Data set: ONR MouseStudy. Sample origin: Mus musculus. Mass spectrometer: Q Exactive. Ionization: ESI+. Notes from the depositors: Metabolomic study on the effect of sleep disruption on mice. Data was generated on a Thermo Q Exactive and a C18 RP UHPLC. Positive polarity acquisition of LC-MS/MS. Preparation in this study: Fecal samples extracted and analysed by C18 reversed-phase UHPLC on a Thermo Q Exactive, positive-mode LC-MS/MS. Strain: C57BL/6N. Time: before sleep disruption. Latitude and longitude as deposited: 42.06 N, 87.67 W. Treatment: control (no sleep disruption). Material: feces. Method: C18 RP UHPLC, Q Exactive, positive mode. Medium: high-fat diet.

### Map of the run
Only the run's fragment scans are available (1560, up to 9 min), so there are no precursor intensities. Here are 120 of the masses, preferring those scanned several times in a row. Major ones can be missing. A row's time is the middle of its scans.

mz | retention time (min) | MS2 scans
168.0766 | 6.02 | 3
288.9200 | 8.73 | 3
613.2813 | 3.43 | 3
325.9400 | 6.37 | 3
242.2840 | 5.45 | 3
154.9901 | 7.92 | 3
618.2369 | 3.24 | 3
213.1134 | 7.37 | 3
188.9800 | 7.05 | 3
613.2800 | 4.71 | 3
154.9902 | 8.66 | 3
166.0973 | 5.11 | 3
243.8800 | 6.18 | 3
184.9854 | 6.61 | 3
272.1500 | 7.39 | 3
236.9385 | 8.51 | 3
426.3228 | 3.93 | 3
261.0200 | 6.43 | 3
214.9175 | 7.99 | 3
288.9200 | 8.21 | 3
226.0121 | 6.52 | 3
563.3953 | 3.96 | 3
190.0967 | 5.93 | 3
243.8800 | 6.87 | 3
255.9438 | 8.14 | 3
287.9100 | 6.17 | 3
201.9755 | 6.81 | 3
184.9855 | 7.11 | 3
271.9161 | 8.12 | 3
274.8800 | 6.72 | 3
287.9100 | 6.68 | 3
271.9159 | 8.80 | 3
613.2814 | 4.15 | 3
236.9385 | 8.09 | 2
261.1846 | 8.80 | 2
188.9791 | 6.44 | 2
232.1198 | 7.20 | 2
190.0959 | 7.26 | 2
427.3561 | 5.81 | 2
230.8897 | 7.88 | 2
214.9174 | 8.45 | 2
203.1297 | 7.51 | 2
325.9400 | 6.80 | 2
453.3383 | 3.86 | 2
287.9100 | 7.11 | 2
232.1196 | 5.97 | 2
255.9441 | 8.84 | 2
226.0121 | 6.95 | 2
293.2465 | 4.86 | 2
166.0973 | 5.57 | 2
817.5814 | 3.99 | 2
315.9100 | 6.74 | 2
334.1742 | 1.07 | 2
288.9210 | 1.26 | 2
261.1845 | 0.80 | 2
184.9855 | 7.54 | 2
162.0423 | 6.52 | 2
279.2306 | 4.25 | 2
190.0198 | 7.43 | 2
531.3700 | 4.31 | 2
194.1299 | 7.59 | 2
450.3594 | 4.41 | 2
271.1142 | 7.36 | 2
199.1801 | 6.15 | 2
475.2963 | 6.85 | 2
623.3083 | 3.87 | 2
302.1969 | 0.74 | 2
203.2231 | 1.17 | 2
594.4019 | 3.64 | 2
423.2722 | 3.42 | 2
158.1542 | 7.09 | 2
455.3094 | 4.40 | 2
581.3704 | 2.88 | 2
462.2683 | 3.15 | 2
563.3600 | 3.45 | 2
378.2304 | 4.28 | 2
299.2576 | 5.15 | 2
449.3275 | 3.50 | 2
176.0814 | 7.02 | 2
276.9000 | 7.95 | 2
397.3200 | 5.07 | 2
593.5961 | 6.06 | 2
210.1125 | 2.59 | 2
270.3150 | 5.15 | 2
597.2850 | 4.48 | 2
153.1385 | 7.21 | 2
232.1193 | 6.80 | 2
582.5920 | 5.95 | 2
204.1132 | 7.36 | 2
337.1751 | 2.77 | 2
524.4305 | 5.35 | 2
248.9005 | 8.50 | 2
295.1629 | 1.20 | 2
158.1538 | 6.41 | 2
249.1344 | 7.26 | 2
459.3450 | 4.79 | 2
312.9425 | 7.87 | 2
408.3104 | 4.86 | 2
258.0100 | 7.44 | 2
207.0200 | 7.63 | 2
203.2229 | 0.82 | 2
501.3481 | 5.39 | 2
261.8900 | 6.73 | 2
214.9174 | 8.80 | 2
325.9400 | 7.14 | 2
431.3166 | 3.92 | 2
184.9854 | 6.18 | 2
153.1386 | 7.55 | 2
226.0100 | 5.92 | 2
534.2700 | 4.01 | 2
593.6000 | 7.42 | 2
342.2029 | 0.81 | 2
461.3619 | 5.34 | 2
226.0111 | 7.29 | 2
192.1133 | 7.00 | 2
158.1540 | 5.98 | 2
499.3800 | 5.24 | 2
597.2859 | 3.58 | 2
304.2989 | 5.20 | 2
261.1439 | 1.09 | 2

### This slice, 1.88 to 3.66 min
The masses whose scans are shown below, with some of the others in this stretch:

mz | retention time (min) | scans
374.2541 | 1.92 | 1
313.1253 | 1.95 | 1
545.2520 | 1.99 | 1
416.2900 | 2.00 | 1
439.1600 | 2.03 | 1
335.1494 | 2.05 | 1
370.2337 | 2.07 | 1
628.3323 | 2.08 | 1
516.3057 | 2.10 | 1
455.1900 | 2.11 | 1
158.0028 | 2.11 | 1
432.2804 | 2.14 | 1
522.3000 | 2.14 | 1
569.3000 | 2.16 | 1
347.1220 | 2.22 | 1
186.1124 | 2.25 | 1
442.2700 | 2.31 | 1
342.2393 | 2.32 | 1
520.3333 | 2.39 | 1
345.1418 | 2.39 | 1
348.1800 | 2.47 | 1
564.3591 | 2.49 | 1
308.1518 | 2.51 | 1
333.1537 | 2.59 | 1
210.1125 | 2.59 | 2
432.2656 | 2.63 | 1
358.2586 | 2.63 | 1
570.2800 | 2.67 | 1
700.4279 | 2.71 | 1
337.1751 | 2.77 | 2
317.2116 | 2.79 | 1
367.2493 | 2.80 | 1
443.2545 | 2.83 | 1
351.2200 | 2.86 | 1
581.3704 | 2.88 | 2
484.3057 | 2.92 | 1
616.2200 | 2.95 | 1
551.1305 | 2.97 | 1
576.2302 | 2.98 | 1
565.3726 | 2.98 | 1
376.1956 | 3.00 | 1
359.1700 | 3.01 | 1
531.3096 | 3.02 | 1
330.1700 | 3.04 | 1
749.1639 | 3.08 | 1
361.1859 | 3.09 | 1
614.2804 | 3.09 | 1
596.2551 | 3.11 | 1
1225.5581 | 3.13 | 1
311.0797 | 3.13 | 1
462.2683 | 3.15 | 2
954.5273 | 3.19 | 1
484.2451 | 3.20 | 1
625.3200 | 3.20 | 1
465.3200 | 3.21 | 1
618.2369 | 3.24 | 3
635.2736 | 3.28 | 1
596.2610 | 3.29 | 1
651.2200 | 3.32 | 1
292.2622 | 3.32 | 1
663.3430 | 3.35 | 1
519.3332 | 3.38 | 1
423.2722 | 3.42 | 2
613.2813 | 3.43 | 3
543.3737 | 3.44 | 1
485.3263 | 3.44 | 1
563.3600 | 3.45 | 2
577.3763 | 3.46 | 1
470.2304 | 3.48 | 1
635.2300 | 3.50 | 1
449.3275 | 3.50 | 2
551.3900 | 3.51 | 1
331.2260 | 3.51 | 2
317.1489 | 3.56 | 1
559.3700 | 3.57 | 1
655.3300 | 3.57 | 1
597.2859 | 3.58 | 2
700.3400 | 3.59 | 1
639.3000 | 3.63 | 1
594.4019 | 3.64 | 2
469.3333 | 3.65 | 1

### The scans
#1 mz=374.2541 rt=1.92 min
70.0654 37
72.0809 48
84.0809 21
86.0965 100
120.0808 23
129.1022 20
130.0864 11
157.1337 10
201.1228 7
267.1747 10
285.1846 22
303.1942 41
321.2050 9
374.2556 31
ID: By mass alone: 120.0808 C8H10N+, 86.0965 C5H12N+, 84.0809 C5H10N+, 72.0809 C4H10N+, 70.0654 C4H8N+. Commonly read as 120.0808 (phenylalanine immonium), 86.0965 (leucine or isoleucine immonium), 84.0809 (lysine or pipecolate immonium), though other structures fit. No formula scored well. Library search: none.

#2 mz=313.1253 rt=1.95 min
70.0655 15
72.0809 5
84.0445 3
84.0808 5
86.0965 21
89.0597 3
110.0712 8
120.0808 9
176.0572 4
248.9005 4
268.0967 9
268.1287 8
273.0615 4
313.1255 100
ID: By mass alone: 120.0808 C8H10N+, 89.0597 C4H9O2+, 86.0965 C5H12N+, 84.0808 C5H10N+, 84.0445 C4H6NO+, 72.0809 C4H10N+, 70.0655 C4H8N+. Commonly read as 120.0808 (phenylalanine immonium), 86.0965 (leucine or isoleucine immonium), 84.0808 (lysine or pipecolate immonium), though other structures fit. No formula scored well. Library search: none.

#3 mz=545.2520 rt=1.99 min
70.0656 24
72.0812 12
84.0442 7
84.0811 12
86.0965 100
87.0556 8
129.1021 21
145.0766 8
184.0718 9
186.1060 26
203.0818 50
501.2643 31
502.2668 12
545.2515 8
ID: Precursor loses CO2 to 501.2643. By mass alone: 87.0556 C3H7N2O+, 86.0965 C5H12N+, 84.0811 C5H10N+, 84.0442 C4H6NO+, 72.0812 C4H10N+, 70.0656 C4H8N+. Commonly read as 70.0656 (proline immonium), though other structures fit. No formula scored well. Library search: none.

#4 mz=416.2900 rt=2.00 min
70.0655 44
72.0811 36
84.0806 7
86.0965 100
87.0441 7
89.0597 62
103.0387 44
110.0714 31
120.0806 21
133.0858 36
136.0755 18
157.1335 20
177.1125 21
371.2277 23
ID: By mass alone: 120.0806 C8H10N+, 103.0387 C4H7O3+, 89.0597 C4H9O2+, 87.0441 C4H7O2+, 86.0965 C5H12N+, 84.0806 C5H10N+, 72.0811 C4H10N+, 70.0655 C4H8N+. Commonly read as 120.0806 (phenylalanine immonium), 89.0597 (polyethylene glycol unit), 86.0965 (leucine or isoleucine immonium), though other structures fit. No formula scored well. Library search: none.

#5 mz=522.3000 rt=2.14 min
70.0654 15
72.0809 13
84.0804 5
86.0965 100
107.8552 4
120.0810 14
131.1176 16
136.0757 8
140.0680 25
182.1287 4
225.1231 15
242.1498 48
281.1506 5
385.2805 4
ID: By mass alone: 120.0810 C8H10N+, 86.0965 C5H12N+, 72.0809 C4H10N+, 70.0654 C4H8N+. Commonly read as 86.0965 (leucine or isoleucine immonium), though other structures fit. No formula scored well. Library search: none.

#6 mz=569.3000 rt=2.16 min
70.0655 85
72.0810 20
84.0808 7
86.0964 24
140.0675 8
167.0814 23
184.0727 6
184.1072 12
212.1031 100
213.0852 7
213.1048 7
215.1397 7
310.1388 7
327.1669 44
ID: By mass alone: 86.0964 C5H12N+, 84.0808 C5H10N+, 72.0810 C4H10N+, 70.0655 C4H8N+. Commonly read as 70.0655 (proline immonium), though other structures fit. No formula scored well. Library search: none.

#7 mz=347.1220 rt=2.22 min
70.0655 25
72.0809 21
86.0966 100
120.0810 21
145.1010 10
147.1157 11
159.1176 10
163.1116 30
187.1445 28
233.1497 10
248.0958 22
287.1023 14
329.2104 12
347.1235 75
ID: Precursor loses C2H4O2 to 287.1023. By mass alone: 145.1010 C11H13+, 120.0810 C8H10N+, 86.0966 C5H12N+, 72.0809 C4H10N+, 70.0655 C4H8N+. Commonly read as 120.0810 (phenylalanine immonium), 86.0966 (leucine or isoleucine immonium), 70.0655 (proline immonium), though other structures fit. Ranked ion formulas (unconfirmed): C17H19N2O6+ 0.11. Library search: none.

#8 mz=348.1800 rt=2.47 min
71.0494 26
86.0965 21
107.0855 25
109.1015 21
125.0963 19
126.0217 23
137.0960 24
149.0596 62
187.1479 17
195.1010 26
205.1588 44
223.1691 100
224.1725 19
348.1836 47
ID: Best ion formula, uncertain: C19H26NO5+. The call may need more than this one scan.
Peaks:
- 348.1836 C19H26NO5+ precursor
- 223.1691 C14H23O2+ (loss of C5H3NO3)
- 205.1588 C14H21O+ (loss of C5H5NO4)
- 195.1010 C11H15O3+ (loss of C8H11NO2)
- 187.1479 C14H19+ (loss of C5H7NO5)
- 149.0596 C9H9O2+ (loss of C10H17NO3)
- 137.0960 C9H13O+
- 125.0963 C8H13O+
- 109.1015 C8H13+
- 107.0855 C8H11+
- 86.0965 C5H12N+
- 71.0494 C4H7O+

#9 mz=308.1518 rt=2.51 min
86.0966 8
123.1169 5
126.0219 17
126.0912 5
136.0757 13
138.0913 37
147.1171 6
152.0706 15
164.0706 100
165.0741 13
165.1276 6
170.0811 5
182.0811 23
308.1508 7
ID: Ion C13H26NO5S+, likely [M+H]+ of C13H25NO5S; structure open.
Peaks:
- 308.1508 C13H26NO5S+ precursor
- 170.0811 C8H12NO3+
- 165.1276 C11H17O+
- 164.0706 C9H10NO2+
- 152.0706 C8H10NO2+
- 147.1171 C11H15+
- 138.0913 C8H12NO+
- 136.0757 C8H10NO+
- 126.0912 C7H12NO+ (loss of C6H14O4S)
- 126.0219 C2H8NO3S+ (loss of C11H18O2)
- 123.1169 C9H15+ (loss of C4H11NO5S)
- 86.0966 C5H12N+

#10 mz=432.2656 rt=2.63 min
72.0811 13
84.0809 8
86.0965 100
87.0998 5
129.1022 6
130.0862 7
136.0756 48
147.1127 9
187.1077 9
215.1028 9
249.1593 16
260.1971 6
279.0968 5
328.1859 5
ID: By mass alone: 147.1127 C6H15N2O2+, 86.0965 C5H12N+, 84.0809 C5H10N+, 72.0811 C4H10N+. Commonly read as 86.0965 (leucine or isoleucine immonium), though other structures fit. No formula scored well. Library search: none.

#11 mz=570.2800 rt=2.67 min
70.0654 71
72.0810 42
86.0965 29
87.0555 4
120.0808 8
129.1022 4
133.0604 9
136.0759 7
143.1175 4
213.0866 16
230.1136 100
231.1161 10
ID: By mass alone: 120.0808 C8H10N+, 86.0965 C5H12N+, 72.0810 C4H10N+, 70.0654 C4H8N+. Commonly read as 86.0965 (leucine or isoleucine immonium), 70.0654 (proline immonium), though other structures fit. No formula scored well. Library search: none.

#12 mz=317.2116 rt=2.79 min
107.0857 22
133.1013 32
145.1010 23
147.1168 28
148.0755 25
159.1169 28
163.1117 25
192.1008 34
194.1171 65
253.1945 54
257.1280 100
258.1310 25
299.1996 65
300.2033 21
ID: Precursor loses CH2O2 + H2O to 253.1945. By mass alone: 159.1169 C12H15+, 147.1168 C11H15+, 145.1010 C11H13+, 133.1013 C10H13+, 107.0857 C8H11+. No formula scored well. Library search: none.

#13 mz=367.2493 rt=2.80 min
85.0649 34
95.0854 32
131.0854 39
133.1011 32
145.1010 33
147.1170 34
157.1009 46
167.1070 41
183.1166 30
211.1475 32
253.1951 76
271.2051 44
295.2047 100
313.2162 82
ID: By mass alone: 157.1009 C12H13+, 147.1170 C11H15+, 145.1010 C11H13+, 133.1011 C10H13+, 131.0854 C10H11+, 95.0854 C7H11+. No formula scored well. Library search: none.

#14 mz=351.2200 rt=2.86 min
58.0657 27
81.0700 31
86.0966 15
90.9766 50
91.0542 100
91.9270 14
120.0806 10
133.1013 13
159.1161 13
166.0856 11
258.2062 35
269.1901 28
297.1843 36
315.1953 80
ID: By mass alone: 159.1161 C12H15+, 133.1013 C10H13+, 120.0806 C8H10N+, 91.0542 C7H7+, 86.0966 C5H12N+, 81.0700 C6H9+, 58.0657 C3H8N+. Commonly read as 91.0542 (benzyl or tropylium), 86.0966 (leucine or isoleucine immonium), though other structures fit. No formula scored well. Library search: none.

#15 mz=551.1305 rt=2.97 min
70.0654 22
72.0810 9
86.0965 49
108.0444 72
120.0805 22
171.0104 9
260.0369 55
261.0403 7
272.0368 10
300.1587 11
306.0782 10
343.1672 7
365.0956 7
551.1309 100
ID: By mass alone: 120.0805 C8H10N+, 86.0965 C5H12N+, 72.0810 C4H10N+, 70.0654 C4H8N+. Commonly read as 120.0805 (phenylalanine immonium), 86.0965 (leucine or isoleucine immonium), 70.0654 (proline immonium), though other structures fit. No formula scored well. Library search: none.

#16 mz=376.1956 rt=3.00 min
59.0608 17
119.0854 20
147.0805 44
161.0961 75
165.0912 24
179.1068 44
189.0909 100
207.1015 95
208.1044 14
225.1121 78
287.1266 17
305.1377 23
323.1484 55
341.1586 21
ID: Best ion formula, uncertain: C17H30NO8+.
Peaks:
- 341.1586 C17H25O7+ (loss of H2O + NH3)
- 323.1484 C17H23O6+ (loss of 2 H2O + NH3)
- 305.1377 C17H21O5+
- 287.1266 C17H19O4+
- 225.1121 C12H17O4+ (loss of C5H13NO4)
- 189.0909 C12H13O2+
- 179.1068 C11H15O2+ (loss of C6H15NO6)
- 165.0912 C10H13O2+
- 161.0961 C11H13O+
- 147.0805 C10H11O+
- 119.0854 C9H11+

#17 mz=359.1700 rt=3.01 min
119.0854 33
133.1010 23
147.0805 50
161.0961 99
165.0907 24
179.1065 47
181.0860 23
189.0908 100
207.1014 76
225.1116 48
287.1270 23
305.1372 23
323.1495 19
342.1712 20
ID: Precursor loses 2 H2O to 323.1495, 3 H2O to 305.1372, C6H12O6 to 179.1065. By mass alone: 133.1010 C10H13+, 119.0854 C9H11+. No formula scored well. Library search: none.

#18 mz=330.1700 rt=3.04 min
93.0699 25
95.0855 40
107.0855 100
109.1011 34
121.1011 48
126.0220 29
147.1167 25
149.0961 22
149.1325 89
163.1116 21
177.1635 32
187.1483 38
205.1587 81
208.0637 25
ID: By mass alone: 149.1325 C11H17+, 147.1167 C11H15+, 121.1011 C9H13+, 109.1011 C8H13+, 107.0855 C8H11+, 95.0855 C7H11+, 93.0699 C7H9+. No formula scored well. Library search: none.

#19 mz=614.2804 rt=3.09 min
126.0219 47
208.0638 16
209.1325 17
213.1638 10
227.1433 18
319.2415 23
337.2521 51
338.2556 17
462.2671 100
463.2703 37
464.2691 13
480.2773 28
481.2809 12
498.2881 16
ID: Tentatively 3-Sulfocholyltaurine, CC(CCC(=O)NCCS(=O)(=O)O)C1CCC2C3C(O)CC4CC(OS(=O)(=O)O)CCC4(C)C3CC(O)C12C or a related isomer (C26H45NO10S2, [M+NH4]+). Likely class: Steroids and steroid derivatives. What was isolated is the M+1 isotope of that ion.

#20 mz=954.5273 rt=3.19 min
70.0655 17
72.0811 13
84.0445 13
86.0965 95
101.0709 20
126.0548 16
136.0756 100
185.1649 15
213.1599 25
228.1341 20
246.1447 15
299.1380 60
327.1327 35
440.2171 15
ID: By mass alone: 101.0709 C4H9N2O+, 86.0965 C5H12N+, 84.0445 C4H6NO+, 72.0811 C4H10N+, 70.0655 C4H8N+. Commonly read as 86.0965 (leucine or isoleucine immonium), 70.0655 (proline immonium), though other structures fit. No formula scored well. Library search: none.

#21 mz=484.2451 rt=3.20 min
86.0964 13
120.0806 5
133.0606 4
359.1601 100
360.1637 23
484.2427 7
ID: Best ion formula, uncertain: C26H39NNaO4S+. May be an in-source fragment. Some main peaks are unassigned, so the spectrum may be mixed.

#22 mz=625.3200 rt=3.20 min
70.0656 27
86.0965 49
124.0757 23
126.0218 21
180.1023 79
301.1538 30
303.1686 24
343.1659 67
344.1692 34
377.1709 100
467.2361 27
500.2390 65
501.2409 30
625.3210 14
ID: Best ion formula, uncertain: C33H45N4O8+.
Peaks:
- 625.3210 C33H45N4O8+ precursor
- 500.2390 C26H34N3O7+ (loss of C7H11NO)
- 467.2361 C23H35N2O8+ (loss of C10H10N2)
- 377.1709 C19H25N2O6+
- 344.1692 C16H26NO7+
- 343.1659 C19H23N2O4+
- 303.1686 C17H23N2O3+
- 301.1538 C17H21N2O3+
- 180.1023 C10H14NO2+
- 124.0757 C7H10NO+
- 86.0965 C5H12N+
- 70.0656 C4H8N+

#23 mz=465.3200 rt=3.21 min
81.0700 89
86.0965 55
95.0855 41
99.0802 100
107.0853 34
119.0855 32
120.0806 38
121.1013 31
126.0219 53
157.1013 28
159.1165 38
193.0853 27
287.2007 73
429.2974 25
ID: Precursor loses 2 H2O to 429.2974. By mass alone: 159.1165 C12H15+, 157.1013 C12H13+, 121.1013 C9H13+, 120.0806 C8H10N+, 119.0855 C9H11+, 107.0853 C8H11+, 95.0855 C7H11+, 86.0965 C5H12N+, 81.0700 C6H9+. Commonly read as 120.0806 (phenylalanine immonium), 86.0965 (leucine or isoleucine immonium), though other structures fit. No formula scored well. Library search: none.

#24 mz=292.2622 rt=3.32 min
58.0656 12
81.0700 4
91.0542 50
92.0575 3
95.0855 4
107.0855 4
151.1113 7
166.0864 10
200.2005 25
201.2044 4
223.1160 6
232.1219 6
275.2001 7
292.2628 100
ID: Ion C19H34NO+, likely [M]+ of C19H34NO; structure open. Likely class: Benzene and substituted derivatives.
Peaks:
- 292.2628 C19H34NO+ precursor
- 200.2005 C12H26NO+ (loss of C7H8)
- 151.1113 C10H15O+ (loss of C9H19N)
- 107.0855 C8H11+ (loss of C11H23NO)
- 95.0855 C7H11+ (loss of C12H23NO)
- 91.0542 C7H7+
- 81.0700 C6H9+
- 58.0656 C3H8N+
Candidates for C19H34NO [M]+, with the chance of each:
- 0.22 C[N+](C)(CCCCCCCCCCO)Cc1ccccc1 (in silico)
- 0.78 something else

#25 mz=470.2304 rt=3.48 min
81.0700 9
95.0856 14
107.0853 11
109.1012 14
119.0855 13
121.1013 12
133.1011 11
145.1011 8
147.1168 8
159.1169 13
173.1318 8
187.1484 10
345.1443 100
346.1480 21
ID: By mass alone: 173.1318 C13H17+, 159.1169 C12H15+, 147.1168 C11H15+, 145.1011 C11H13+, 133.1011 C10H13+, 121.1013 C9H13+, 119.0855 C9H11+, 109.1012 C8H13+, 107.0853 C8H11+, 95.0856 C7H11+, 81.0700 C6H9+. No formula scored well. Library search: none.

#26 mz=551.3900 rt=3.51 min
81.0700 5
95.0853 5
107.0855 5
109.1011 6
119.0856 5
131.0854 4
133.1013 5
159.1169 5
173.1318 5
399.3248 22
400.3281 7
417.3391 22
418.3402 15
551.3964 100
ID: By mass alone: 159.1169 C12H15+, 133.1013 C10H13+, 131.0854 C10H11+, 119.0856 C9H11+, 109.1011 C8H13+, 107.0855 C8H11+, 95.0853 C7H11+, 81.0700 C6H9+. No formula scored well. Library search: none.

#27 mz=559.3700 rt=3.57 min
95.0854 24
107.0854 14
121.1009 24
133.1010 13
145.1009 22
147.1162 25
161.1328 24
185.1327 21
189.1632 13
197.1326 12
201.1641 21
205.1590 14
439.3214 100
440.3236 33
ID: By mass alone: 161.1328 C12H17+, 147.1162 C11H15+, 145.1009 C11H13+, 133.1010 C10H13+, 121.1009 C9H13+, 107.0854 C8H11+, 95.0854 C7H11+. No formula scored well. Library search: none.

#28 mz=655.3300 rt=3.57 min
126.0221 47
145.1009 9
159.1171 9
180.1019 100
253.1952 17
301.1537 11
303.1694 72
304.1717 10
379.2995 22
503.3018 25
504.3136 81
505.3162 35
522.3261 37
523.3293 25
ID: By mass alone: 159.1171 C12H15+, 145.1009 C11H13+. No formula scored well. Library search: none.

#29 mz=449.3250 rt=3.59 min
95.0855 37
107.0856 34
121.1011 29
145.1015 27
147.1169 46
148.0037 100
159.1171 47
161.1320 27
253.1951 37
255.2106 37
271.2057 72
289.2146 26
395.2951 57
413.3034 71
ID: Best ion formula, uncertain: C27H45O5+.
Peaks:
- 413.3034 C27H41O3+ (loss of 2 H2O)
- 395.2951 C27H39O2+ (loss of 3 H2O)
- 289.2146 C19H29O2+ (loss of C8H16O3)
- 271.2057 C19H27O+ (loss of C8H18O4)
- 255.2106 C19H27+ (loss of C8H18O5)
- 161.1320 C12H17+
- 159.1171 C12H15+
- 147.1169 C11H15+
- 145.1015 C11H13+
- 121.1011 C9H13+
- 107.0856 C8H11+
- 95.0855 C7H11+

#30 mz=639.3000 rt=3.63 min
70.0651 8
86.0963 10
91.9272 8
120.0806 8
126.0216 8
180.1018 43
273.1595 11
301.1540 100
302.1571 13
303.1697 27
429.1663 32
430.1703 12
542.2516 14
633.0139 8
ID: By mass alone: 120.0806 C8H10N+, 86.0963 C5H12N+, 70.0651 C4H8N+. No formula scored well. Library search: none.

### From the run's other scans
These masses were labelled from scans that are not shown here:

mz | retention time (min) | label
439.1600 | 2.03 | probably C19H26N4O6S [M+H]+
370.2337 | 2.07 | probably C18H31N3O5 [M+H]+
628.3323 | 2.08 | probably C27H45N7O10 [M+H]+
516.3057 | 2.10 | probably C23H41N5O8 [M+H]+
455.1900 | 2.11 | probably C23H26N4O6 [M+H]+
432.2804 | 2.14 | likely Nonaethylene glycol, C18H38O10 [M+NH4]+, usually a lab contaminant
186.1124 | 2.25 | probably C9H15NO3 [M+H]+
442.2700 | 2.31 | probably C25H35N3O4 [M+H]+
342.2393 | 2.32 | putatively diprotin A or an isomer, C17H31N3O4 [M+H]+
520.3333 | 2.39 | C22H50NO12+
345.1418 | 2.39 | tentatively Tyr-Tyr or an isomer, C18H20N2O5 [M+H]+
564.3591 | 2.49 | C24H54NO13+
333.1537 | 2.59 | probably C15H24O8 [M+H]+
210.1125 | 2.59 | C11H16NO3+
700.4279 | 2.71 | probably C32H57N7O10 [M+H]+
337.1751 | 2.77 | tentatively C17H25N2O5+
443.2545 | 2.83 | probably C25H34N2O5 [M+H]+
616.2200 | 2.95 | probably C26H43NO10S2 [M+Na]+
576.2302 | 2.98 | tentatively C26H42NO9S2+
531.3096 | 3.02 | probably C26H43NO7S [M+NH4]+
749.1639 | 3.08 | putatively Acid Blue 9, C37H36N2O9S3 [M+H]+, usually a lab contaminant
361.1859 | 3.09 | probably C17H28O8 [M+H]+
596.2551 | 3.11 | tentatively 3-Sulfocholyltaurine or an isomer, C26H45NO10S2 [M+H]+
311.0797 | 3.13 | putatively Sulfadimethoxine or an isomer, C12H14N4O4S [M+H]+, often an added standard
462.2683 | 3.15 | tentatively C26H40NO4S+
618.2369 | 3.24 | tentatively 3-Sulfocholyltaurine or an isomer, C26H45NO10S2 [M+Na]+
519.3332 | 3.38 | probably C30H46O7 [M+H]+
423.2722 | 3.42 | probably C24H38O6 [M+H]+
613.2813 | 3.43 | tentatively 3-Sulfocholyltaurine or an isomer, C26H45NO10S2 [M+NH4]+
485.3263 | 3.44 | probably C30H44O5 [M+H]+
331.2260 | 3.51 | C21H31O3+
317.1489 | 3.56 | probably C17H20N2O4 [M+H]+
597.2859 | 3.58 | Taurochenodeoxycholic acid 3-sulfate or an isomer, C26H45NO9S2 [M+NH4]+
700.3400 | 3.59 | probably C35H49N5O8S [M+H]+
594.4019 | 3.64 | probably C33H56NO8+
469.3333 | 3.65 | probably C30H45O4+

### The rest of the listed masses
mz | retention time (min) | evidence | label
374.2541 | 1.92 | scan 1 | unlabelled
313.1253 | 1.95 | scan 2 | unlabelled
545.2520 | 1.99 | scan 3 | unlabelled
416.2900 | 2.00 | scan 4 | unlabelled
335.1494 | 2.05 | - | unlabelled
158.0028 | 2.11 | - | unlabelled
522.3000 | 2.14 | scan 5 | unlabelled
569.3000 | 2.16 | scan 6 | unlabelled
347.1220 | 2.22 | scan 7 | unlabelled
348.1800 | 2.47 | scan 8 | tentatively C19H26NO5+
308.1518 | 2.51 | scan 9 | probably C13H25NO5S [M+H]+
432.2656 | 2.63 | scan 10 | unlabelled
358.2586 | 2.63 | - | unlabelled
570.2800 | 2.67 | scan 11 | unlabelled
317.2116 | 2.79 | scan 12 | unlabelled
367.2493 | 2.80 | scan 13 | unlabelled
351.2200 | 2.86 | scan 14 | unlabelled
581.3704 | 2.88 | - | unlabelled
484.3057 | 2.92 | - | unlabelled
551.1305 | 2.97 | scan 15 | unlabelled
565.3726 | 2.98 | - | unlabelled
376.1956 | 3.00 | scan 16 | tentatively C17H30NO8+
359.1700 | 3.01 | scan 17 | unlabelled
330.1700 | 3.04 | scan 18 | unlabelled
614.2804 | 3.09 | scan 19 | perhaps an isotope peak of C26H49N2O10S2+
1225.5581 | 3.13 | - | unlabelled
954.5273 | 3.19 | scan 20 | unlabelled
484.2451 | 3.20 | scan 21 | tentatively C26H39NNaO4S+ (the spectrum may be mixed)
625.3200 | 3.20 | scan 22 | tentatively C33H45N4O8+
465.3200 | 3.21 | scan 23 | unlabelled
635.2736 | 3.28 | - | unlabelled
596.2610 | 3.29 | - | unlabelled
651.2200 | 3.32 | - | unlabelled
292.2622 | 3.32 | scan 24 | probably C19H34NO [M]+
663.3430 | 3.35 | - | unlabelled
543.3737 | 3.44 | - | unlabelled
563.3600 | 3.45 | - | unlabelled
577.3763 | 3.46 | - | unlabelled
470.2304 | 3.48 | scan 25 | unlabelled
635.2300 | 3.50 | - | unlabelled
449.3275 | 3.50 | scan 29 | tentatively C27H45O5+
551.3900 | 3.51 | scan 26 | unlabelled
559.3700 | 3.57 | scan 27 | unlabelled
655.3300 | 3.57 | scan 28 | unlabelled
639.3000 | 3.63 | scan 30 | unlabelled